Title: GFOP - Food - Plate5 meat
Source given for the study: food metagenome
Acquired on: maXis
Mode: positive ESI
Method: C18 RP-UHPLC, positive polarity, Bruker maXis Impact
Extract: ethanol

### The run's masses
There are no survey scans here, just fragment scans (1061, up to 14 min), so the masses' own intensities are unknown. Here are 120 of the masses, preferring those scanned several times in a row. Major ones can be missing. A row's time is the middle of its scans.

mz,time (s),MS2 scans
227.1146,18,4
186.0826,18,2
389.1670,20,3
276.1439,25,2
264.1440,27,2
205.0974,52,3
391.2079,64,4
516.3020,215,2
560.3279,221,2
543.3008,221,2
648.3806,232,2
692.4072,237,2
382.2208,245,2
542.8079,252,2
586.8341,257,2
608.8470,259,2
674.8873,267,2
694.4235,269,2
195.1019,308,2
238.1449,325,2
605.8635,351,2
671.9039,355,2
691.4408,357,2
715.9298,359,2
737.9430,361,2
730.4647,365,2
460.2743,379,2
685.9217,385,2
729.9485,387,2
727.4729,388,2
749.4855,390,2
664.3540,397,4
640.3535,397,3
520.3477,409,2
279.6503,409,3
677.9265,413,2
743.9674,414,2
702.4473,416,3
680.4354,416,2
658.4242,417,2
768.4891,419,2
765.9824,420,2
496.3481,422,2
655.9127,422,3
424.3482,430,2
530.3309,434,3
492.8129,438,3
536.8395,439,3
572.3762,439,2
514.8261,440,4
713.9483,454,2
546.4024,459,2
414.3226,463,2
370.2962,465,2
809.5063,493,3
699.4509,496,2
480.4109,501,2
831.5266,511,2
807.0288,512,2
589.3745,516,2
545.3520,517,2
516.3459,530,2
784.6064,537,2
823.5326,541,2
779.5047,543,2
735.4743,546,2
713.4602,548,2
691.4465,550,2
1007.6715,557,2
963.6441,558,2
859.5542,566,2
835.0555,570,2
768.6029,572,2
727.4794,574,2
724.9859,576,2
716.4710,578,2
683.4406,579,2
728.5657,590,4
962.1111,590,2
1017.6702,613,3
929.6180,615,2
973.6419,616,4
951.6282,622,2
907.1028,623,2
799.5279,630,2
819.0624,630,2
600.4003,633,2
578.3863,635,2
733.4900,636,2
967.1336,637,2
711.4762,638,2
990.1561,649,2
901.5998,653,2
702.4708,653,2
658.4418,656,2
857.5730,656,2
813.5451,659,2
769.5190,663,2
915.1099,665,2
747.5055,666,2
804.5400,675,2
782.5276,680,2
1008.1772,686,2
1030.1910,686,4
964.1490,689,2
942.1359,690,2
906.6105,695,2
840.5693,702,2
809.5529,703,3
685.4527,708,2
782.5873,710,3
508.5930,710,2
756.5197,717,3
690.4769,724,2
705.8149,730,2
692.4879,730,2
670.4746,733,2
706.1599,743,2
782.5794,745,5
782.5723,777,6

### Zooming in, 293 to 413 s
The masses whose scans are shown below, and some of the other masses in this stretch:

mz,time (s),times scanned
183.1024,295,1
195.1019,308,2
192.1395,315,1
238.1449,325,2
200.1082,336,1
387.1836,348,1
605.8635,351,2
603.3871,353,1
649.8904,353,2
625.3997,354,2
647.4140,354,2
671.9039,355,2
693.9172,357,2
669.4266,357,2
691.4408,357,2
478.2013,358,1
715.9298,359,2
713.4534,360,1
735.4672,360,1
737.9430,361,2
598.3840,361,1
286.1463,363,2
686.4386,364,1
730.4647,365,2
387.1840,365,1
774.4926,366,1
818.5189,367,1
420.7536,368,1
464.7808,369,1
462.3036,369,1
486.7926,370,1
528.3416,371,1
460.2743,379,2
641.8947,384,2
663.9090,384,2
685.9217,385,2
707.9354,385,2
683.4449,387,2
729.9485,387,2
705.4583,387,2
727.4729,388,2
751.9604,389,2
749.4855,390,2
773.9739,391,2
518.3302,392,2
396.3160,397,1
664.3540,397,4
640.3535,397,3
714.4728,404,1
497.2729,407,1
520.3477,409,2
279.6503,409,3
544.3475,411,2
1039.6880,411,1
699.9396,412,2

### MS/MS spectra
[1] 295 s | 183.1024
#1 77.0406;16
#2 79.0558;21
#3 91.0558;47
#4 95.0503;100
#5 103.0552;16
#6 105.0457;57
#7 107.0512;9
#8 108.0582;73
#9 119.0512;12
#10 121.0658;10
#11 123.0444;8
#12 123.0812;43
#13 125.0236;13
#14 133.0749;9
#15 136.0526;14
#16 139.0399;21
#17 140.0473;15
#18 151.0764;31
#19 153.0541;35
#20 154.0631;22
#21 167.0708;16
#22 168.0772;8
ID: C10H15O3+; most likely C10H14O3 as [M+H]+. No structure assigned.
Candidates for C10H14O3 [M+H]+, with the chance of each:
  44% 4-Ethylsyringol, CCc1cc(OC)c(O)c(OC)c1
  4% 3-ethyl-2,6-dimethoxyphenol, CCc1ccc(OC)c(O)c1OC
  3% 5-ethyl-2,4-dimethoxyphenol, CCc1cc(O)c(OC)cc1OC
  3% 4-ethyl-2,3-dimethoxyphenol, CCc1ccc(O)c(OC)c1OC
  46% not listed

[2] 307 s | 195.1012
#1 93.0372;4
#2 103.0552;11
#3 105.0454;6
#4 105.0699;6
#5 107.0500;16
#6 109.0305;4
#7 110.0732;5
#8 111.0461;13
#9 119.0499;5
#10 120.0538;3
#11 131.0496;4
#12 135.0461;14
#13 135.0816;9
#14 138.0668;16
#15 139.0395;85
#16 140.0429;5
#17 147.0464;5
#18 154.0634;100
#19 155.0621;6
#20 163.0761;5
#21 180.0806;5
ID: Mass differences fit C4H8 to 139.0395. The ion is C11H15O3+. Class: Phenols.

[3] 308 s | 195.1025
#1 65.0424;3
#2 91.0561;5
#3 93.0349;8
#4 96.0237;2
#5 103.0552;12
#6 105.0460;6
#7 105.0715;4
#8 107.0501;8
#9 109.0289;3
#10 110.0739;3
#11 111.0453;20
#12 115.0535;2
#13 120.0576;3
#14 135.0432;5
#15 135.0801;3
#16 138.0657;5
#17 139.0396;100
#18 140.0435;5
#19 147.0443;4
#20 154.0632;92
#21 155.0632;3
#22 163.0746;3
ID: Mass differences fit C4H8 to 139.0396. The ion is C11H15O3+.

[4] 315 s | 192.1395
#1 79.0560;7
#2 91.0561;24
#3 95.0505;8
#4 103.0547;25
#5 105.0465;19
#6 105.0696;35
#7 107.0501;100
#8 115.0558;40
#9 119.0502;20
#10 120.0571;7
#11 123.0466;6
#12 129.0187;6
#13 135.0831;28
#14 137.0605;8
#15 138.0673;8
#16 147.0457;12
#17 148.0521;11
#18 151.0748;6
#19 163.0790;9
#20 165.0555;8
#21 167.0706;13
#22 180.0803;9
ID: The ion is C12H18NO+.

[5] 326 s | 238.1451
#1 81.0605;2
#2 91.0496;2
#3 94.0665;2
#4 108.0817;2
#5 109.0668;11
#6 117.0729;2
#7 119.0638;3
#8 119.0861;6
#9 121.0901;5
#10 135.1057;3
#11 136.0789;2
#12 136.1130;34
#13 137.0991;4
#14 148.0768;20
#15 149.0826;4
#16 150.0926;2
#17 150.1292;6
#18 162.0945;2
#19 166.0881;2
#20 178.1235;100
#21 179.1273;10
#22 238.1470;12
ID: Mass differences fit C2H4O2 to 178.1235. C13H20NO3+; most likely C13H19NO3 as [M+H]+. No structure assigned.

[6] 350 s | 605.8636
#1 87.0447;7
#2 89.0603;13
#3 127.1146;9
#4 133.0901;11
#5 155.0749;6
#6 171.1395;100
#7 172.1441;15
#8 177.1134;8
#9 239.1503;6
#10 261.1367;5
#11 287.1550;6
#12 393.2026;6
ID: Small ions: 89.0603 C4H9O2+, 87.0447 C4H7O2+.

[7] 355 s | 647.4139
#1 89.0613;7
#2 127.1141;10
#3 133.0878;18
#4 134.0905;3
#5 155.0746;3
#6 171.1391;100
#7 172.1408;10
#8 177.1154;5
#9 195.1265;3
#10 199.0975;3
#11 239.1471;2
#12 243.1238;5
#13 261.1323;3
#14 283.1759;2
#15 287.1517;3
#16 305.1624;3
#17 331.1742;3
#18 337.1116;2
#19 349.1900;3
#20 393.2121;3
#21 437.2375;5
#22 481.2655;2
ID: Small ions: 127.1141 C8H15O+, 89.0613 C4H9O2+.

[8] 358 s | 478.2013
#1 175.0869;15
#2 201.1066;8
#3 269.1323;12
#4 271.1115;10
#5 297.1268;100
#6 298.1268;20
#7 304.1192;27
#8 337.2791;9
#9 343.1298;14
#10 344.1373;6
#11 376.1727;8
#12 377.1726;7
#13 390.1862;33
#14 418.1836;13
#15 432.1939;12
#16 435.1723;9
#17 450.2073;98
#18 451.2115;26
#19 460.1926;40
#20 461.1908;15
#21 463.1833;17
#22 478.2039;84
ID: Assigned ions: 460.1926 C26H26N3O5+, 450.2073 C25H28N3O5+, 390.1862 C23H24N3O3+, 343.1298 C18H19N2O5+, 304.1192 C16H18NO5+, 175.0869 C10H11N2O+. The ion is C26H28N3O6+.

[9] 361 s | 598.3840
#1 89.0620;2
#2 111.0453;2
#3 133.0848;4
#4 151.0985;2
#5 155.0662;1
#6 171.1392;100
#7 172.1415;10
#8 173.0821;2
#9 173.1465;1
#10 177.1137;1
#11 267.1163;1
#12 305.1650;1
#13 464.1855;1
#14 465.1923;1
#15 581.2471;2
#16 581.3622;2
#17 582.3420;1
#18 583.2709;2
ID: Candidate ion formulas, none certain: C28H56NO12+, score 0.20.

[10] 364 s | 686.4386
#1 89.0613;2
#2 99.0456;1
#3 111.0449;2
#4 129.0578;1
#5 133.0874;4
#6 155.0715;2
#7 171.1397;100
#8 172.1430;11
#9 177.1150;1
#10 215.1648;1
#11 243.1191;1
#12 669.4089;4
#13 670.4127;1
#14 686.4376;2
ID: C32H64NO14+; most likely C32H60O14 as [M+NH4]+. No structure assigned.
Candidates for C32H60O14 [M+NH4]+, with the chance of each:
  12% CCCCCCCC(=O)OCCOCCOCCOCCOCCOCCOCCOCCOCCOC(=O)CCCCC(=O)O
  4% CCCCC(CC)C(=O)OCCOCCOCCOCCOCCOCCOCCOCCOCCOC(=O)CCCCC(=O)O
  84% not listed

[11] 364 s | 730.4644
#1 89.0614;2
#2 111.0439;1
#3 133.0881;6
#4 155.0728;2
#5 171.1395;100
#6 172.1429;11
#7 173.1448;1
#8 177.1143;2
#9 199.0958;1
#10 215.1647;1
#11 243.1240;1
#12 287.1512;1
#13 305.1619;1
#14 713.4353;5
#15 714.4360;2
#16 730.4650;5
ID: C34H68NO15+; most likely C34H64O15 as [M+NH4]+. No structure assigned.
Candidates for C34H64O15 [M+NH4]+, with the chance of each:
  46% CCCCCCCC(=O)OCCOCCOCCOCCOCCOCCOCCOCCOCCOCCOC(=O)CCCCC(=O)O
  8% CCCCC(CC)C(=O)OCCOCCOCCOCCOCCOCCOCCOCCOCCOCCOC(=O)CCCCC(=O)O
  46% not listed

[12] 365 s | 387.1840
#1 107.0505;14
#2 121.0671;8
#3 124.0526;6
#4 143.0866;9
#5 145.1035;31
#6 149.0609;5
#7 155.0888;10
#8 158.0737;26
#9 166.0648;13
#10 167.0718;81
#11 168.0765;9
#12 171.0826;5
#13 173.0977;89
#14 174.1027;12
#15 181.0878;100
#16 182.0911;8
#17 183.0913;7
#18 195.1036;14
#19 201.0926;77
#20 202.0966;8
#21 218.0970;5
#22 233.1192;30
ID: Neutral formula C22H28O7 ([M+H-H2O]+); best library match Fragransin B2, SMILES COc1cc(C2OC(c3cc(OC)c(O)c(OC)c3)C(C)C2C)cc(OC)c1O. Belongs to Lignans, neolignans and related compounds > Furanoid lignans.

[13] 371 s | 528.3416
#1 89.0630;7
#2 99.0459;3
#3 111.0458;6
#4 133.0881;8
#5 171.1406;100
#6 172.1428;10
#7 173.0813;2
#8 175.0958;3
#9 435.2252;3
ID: Assigned ions: 171.1406 C10H19O2+, 111.0458 C6H7O2+. Tentatively CCCCCCCC(=O)OCCOCCOCCOCCOCCOCCOCCOCC(=O)O (C24H46O11, [M+NH4]+). Class: Carboxylic acids and derivatives.
Candidates for C24H46O11 [M+NH4]+, with the chance of each:
  61% CCCCCCCC(=O)OCCOCCOCCOCCOCCOCCOCCOCC(=O)O
  6% CCCCC(CC)C(=O)OCCOCCOCCOCCOCCOCCOCCOCC(=O)O
  33% not listed

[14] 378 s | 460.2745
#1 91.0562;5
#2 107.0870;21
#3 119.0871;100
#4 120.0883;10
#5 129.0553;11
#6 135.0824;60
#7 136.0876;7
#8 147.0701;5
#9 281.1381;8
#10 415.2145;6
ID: Small ions: 107.0870 C8H11+. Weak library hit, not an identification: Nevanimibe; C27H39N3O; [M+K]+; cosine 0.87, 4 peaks.

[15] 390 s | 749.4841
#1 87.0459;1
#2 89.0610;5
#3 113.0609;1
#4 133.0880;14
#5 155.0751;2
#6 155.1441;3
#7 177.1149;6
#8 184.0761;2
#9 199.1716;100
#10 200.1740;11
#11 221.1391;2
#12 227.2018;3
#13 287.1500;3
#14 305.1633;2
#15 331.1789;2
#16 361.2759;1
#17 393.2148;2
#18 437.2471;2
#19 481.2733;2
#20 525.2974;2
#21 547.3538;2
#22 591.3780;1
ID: Small ions: 89.0610 C4H9O2+.

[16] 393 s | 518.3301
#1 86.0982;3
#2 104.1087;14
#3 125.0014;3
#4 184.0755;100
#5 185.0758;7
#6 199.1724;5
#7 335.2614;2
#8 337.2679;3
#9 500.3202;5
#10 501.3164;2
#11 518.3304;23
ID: C26H49NO7P+; most likely C26H48NO7P as [M+H]+. No structure assigned. Class: Glycerophospholipids.

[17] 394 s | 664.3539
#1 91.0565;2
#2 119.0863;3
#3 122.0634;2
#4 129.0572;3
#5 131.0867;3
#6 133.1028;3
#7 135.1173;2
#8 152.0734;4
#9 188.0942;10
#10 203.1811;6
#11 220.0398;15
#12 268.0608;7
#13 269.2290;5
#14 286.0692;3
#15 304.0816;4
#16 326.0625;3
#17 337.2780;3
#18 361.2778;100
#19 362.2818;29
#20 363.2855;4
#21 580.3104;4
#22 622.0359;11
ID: C31H55NO12P+; most likely C31H54NO12P as [M+H]+. No structure assigned.
Candidates for C31H54NO12P [M+H]+, with the chance of each:
  15% CCCCCC=CCC=CCC=CCC=CCCCC(=O)OC(CO)COP(=O)(O)OCCNCC1(O)OCC(O)C(O)C1O (in silico)
  6% CCCCCC=CCC=CCC=CCC=CCCCC(=O)OCC(O)COP(=O)(O)OCCNCC1(O)OCC(O)C(O)C1O (in silico)
  79% not listed

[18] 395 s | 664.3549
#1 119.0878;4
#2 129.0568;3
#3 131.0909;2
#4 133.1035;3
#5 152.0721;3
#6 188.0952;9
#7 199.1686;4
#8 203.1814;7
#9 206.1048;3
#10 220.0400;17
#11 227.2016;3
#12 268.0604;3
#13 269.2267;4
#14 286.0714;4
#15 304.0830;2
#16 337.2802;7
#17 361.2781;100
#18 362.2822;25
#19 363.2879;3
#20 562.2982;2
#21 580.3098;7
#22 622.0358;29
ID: C31H55NO12P+; most likely C31H54NO12P as [M+H]+. No structure assigned. Class: Glycerophospholipids.
Candidates for C31H54NO12P [M+H]+, with the chance of each:
  15% CCCCCC=CCC=CCC=CCC=CCCCC(=O)OC(CO)COP(=O)(O)OCCNCC1(O)OCC(O)C(O)C1O (in silico)
  6% CCCCCC=CCC=CCC=CCC=CCCCC(=O)OCC(O)COP(=O)(O)OCCNCC1(O)OCC(O)C(O)C1O (in silico)
  79% not listed

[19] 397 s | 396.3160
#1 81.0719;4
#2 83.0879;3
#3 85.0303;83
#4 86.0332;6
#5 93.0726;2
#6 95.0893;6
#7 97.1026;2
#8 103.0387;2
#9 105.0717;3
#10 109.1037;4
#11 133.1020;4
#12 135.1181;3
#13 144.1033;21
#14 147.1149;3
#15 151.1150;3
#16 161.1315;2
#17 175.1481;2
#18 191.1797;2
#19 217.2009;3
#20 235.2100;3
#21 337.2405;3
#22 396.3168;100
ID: The ion is C23H42NO4+. Class: Fatty Acyls.

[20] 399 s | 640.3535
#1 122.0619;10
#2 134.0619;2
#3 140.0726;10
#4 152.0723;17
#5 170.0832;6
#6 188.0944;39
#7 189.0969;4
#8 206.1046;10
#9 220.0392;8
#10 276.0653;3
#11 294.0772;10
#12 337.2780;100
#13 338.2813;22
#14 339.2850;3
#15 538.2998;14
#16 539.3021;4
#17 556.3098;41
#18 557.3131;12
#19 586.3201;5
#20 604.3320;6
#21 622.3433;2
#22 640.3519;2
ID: C29H55NO12P+; most likely C29H54NO12P as [M+H]+. No structure assigned. A better scan would help confirm this.
Candidates for C29H54NO12P [M+H]+, with the chance of each:
  32% CCCCCC=CCC=CCCCCCCCC(=O)OCC(O)COP(=O)(O)OCCNCC1(O)OCC(O)C(O)C1O
  20% CCCCCC=CCC=CCCCCCCCC(=O)OC(CO)COP(=O)(O)OCCNCC1(O)OCC(O)C(O)C1O
  4% Hexosyl LPE 18:2, CCCCCC=CCC=CCCCCCCCC(=O)OC(CO)COP(=O)(O)OCCNC1OC(CO)C(O)C(O)C1O
  44% not listed

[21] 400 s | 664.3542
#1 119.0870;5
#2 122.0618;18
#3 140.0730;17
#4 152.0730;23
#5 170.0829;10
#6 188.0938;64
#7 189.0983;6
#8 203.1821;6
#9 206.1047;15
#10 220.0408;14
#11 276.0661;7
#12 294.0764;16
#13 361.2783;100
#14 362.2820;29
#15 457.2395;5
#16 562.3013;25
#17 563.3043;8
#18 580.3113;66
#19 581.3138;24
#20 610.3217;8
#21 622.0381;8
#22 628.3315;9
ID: C31H55NO12P+; most likely C31H54NO12P as [M+H]+. No structure assigned.
Candidates for C31H54NO12P [M+H]+, with the chance of each:
  13% CCCCCC=CCC=CCC=CCC=CCCCC(=O)OC(CO)COP(=O)(O)OCCNCC1(O)OCC(O)C(O)C1O (in silico)
  6% CCCCCC=CCC=CCC=CCC=CCCCC(=O)OCC(O)COP(=O)(O)OCCNCC1(O)OCC(O)C(O)C1O (in silico)
  81% not listed

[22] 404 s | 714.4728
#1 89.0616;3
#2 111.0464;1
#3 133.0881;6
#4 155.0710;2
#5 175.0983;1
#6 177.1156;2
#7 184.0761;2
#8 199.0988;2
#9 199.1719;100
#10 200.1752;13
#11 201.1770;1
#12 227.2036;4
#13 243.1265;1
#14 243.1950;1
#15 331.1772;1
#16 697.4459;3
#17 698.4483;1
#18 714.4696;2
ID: C34H68NO14+; most likely C34H64O14 as [M+NH4]+. No structure assigned.

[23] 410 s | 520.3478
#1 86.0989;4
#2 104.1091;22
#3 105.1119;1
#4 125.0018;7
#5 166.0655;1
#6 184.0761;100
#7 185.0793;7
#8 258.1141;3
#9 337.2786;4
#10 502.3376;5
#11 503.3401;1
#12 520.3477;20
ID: C26H51NO7P+; most likely C26H50NO7P as [M+H]+. No structure assigned. Class: Glycerophospholipids.

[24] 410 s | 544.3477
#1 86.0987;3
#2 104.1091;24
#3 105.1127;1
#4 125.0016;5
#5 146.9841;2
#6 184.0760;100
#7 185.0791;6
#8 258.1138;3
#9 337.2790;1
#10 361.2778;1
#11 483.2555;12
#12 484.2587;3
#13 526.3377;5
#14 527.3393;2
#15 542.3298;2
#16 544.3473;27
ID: Tentatively the lipid LPC 20:4 (C28H50NO7P, [M+H]+). A better scan would help confirm this.

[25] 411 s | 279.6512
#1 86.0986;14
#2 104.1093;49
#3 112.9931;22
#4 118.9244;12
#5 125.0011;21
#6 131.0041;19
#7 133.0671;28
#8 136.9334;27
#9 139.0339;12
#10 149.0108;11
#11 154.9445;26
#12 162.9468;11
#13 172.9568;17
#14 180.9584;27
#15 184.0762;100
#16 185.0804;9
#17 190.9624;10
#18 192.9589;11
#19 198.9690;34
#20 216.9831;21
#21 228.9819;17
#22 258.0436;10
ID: No annotation.

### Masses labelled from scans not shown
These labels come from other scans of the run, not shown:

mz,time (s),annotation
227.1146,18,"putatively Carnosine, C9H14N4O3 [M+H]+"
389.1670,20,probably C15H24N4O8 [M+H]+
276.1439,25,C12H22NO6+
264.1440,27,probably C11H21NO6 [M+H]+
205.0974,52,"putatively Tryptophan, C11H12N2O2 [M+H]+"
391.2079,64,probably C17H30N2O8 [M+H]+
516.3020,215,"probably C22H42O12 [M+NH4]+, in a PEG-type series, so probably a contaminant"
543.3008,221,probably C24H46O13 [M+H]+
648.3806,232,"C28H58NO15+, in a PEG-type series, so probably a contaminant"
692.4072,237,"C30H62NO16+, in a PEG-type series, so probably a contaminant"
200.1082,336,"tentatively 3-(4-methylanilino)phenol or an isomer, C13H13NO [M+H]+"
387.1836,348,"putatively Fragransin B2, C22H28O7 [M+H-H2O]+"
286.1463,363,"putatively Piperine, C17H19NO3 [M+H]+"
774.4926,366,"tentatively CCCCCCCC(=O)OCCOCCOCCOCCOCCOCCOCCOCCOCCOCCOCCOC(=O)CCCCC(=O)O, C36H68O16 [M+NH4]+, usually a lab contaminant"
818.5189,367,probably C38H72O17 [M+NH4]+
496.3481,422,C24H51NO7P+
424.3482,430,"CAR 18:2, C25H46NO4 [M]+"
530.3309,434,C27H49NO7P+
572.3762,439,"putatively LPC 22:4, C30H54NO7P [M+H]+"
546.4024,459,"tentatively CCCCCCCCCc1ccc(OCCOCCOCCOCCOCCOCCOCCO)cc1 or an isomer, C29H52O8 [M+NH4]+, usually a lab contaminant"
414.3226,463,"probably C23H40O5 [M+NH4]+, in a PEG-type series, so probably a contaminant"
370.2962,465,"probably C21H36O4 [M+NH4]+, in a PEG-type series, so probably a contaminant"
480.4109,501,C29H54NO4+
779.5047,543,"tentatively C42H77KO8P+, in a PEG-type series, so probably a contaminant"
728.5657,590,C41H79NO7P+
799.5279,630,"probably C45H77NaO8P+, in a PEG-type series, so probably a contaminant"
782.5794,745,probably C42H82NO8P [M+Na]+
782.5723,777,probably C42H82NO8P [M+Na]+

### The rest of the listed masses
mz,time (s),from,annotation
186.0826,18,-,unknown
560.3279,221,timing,probably [M+NH4]+ of the molecule that gives 543.3008 (C24H46O13)
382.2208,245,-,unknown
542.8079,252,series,"probably an ethoxylated polymer, in a series 44.026 Da apart in neutral mass"
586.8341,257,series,"probably an ethoxylated polymer, in a series 44.026 Da apart in neutral mass"
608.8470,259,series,"probably an ethoxylated polymer, in a series 44.026 Da apart in neutral mass"
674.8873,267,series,"probably an ethoxylated polymer, in a series 44.026 Da apart in neutral mass"
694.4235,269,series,"probably an ethoxylated polymer, in a series 44.026 Da apart in neutral mass"
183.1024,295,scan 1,probably C10H14O3 [M+H]+
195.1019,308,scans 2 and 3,C11H15O3+
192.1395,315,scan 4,C12H18NO+
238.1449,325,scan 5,probably C13H19NO3 [M+H]+
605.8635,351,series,"probably an ethoxylated polymer, in a series 44.026 Da apart in neutral mass"
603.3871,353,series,"probably an ethoxylated polymer, in a series 44.026 Da apart in neutral mass"
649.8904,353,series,"probably an ethoxylated polymer, in a series 44.026 Da apart in neutral mass"
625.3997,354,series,"probably an ethoxylated polymer, in a series 44.026 Da apart in neutral mass"
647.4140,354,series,"probably an ethoxylated polymer, in a series 44.026 Da apart in neutral mass"
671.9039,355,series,"probably an ethoxylated polymer, in a series 44.026 Da apart in neutral mass"
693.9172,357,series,"probably an ethoxylated polymer, in a series 44.026 Da apart in neutral mass"
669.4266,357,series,"probably an ethoxylated polymer, in a series 44.026 Da apart in neutral mass"
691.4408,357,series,"probably an ethoxylated polymer, in a series 44.026 Da apart in neutral mass"
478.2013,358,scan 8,C26H28N3O6+
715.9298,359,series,"probably an ethoxylated polymer, in a series 44.026 Da apart in neutral mass"
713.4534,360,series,"probably an ethoxylated polymer, in a series 44.026 Da apart in neutral mass"
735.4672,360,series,"probably an ethoxylated polymer, in a series 44.026 Da apart in neutral mass"
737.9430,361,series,"probably an ethoxylated polymer, in a series 44.026 Da apart in neutral mass"
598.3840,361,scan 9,unknown
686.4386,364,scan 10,probably C32H60O14 [M+NH4]+
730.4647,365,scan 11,probably C34H64O15 [M+NH4]+
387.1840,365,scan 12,"putatively Fragransin B2, C22H28O7 [M+H-H2O]+"
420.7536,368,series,"probably an ethoxylated polymer, in a series 44.026 Da apart in neutral mass"
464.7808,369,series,"probably an ethoxylated polymer, in a series 44.026 Da apart in neutral mass"
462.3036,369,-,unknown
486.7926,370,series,"probably an ethoxylated polymer, in a series 44.026 Da apart in neutral mass"
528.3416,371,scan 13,"tentatively CCCCCCCC(=O)OCCOCCOCCOCCOCCOCCOCCOCC(=O)O, C24H46O11 [M+NH4]+, usually a lab contaminant"
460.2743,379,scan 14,unknown
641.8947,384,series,"probably an ethoxylated polymer, in a series 44.026 Da apart in neutral mass"
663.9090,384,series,"probably an ethoxylated polymer, in a series 44.026 Da apart in neutral mass"
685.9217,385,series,"probably an ethoxylated polymer, in a series 44.026 Da apart in neutral mass"
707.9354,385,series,"probably an ethoxylated polymer, in a series 44.026 Da apart in neutral mass"
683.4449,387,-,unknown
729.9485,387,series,"probably an ethoxylated polymer, in a series 44.026 Da apart in neutral mass"
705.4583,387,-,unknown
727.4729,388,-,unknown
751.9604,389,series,"probably an ethoxylated polymer, in a series 44.026 Da apart in neutral mass"
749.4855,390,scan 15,unknown
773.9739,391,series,"probably an ethoxylated polymer, in a series 44.026 Da apart in neutral mass"
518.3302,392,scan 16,probably C26H48NO7P [M+H]+
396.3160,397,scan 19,C23H42NO4+
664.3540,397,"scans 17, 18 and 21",probably C31H54NO12P [M+H]+
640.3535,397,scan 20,probably C29H54NO12P [M+H]+
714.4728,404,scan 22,probably C34H64O14 [M+NH4]+
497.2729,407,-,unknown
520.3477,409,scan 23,probably C26H50NO7P [M+H]+
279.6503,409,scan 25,unknown
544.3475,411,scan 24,"tentatively LPC 20:4, C28H50NO7P [M+H]+"
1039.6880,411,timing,probably [2M+H]+ of the molecule that gives 520.3477 (C26H50NO7P)
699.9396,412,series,"probably an ethoxylated polymer, in a series 44.026 Da apart in neutral mass"
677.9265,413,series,"probably an ethoxylated polymer, in a series 44.026 Da apart in neutral mass"
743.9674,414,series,"probably an ethoxylated polymer, in a series 44.026 Da apart in neutral mass"
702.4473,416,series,"probably an ethoxylated polymer, in a series 44.026 Da apart in neutral mass"
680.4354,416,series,"probably an ethoxylated polymer, in a series 44.026 Da apart in neutral mass"
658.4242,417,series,"probably an ethoxylated polymer, in a series 44.026 Da apart in neutral mass"
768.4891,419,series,"probably an ethoxylated polymer, in a series 44.026 Da apart in neutral mass"
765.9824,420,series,"probably an ethoxylated polymer, in a series 44.026 Da apart in neutral mass"
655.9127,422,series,"probably an ethoxylated polymer, in a series 44.026 Da apart in neutral mass"
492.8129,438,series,"probably an ethoxylated polymer, in a series 44.026 Da apart in neutral mass"
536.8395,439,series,"probably an ethoxylated polymer, in a series 44.026 Da apart in neutral mass"
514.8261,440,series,"probably an ethoxylated polymer, in a series 44.026 Da apart in neutral mass"
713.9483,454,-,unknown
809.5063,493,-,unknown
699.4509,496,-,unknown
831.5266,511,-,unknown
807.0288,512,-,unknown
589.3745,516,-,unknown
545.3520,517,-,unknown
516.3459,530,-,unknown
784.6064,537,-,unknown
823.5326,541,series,"probably an ethoxylated polymer, in a series 44.026 Da apart in neutral mass"
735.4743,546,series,"probably an ethoxylated polymer, in a series 44.026 Da apart in neutral mass"
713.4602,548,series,"probably an ethoxylated polymer, in a series 44.026 Da apart in neutral mass"
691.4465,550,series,"probably an ethoxylated polymer, in a series 44.026 Da apart in neutral mass"
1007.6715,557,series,"probably an ethoxylated polymer, in a series 44.026 Da apart in neutral mass"
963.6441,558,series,"probably an ethoxylated polymer, in a series 44.026 Da apart in neutral mass"
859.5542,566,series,"probably an ethoxylated polymer, in a series 44.026 Da apart in neutral mass"
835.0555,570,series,"probably an ethoxylated polymer, in a series 44.026 Da apart in neutral mass"
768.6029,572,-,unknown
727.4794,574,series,"probably an ethoxylated polymer, in a series 44.026 Da apart in neutral mass"
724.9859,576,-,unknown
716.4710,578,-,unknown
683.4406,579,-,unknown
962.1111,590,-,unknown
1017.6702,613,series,"probably an ethoxylated polymer, in a series 44.026 Da apart in neutral mass"
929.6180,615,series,"probably an ethoxylated polymer, in a series 44.026 Da apart in neutral mass"
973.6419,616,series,"probably an ethoxylated polymer, in a series 44.026 Da apart in neutral mass"
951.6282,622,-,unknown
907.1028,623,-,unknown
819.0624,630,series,"probably an ethoxylated polymer, in a series 44.026 Da apart in neutral mass"
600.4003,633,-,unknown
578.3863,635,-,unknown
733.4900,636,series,"probably an ethoxylated polymer, in a series 44.026 Da apart in neutral mass"
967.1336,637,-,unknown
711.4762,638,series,"probably an ethoxylated polymer, in a series 44.026 Da apart in neutral mass"
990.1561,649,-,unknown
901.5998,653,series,"probably an ethoxylated polymer, in a series 44.026 Da apart in neutral mass"
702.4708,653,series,"probably an ethoxylated polymer, in a series 44.026 Da apart in neutral mass"
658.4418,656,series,"probably an ethoxylated polymer, in a series 44.026 Da apart in neutral mass"
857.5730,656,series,"probably an ethoxylated polymer, in a series 44.026 Da apart in neutral mass"
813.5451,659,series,"probably an ethoxylated polymer, in a series 44.026 Da apart in neutral mass"
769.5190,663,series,"probably an ethoxylated polymer, in a series 44.026 Da apart in neutral mass"
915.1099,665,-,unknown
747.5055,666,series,"probably an ethoxylated polymer, in a series 44.026 Da apart in neutral mass"
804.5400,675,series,"probably an ethoxylated polymer, in a series 44.026 Da apart in neutral mass"
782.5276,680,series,"probably an ethoxylated polymer, in a series 44.026 Da apart in neutral mass"
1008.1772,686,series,"probably an ethoxylated polymer, in a series 44.026 Da apart in neutral mass"
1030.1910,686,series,"probably an ethoxylated polymer, in a series 44.026 Da apart in neutral mass"
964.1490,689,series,"probably an ethoxylated polymer, in a series 44.026 Da apart in neutral mass"
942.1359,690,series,"probably an ethoxylated polymer, in a series 44.026 Da apart in neutral mass"
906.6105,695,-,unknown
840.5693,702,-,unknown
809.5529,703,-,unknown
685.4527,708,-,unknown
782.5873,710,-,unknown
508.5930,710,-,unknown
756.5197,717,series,"probably an ethoxylated polymer, in a series 44.026 Da apart in neutral mass"
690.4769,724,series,"probably an ethoxylated polymer, in a series 44.026 Da apart in neutral mass"
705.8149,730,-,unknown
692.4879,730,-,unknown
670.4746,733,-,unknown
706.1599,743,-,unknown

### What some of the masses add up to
- At 221 s, 2 masses probably come from one molecule, C24H46O13: 543.3008 [M+H]+ and 560.3279 [M+NH4]+.
- At 409 s, 2 masses probably come from one molecule, C26H50NO7P: 520.3477 [M+H]+ and 1039.6880 [2M+H]+.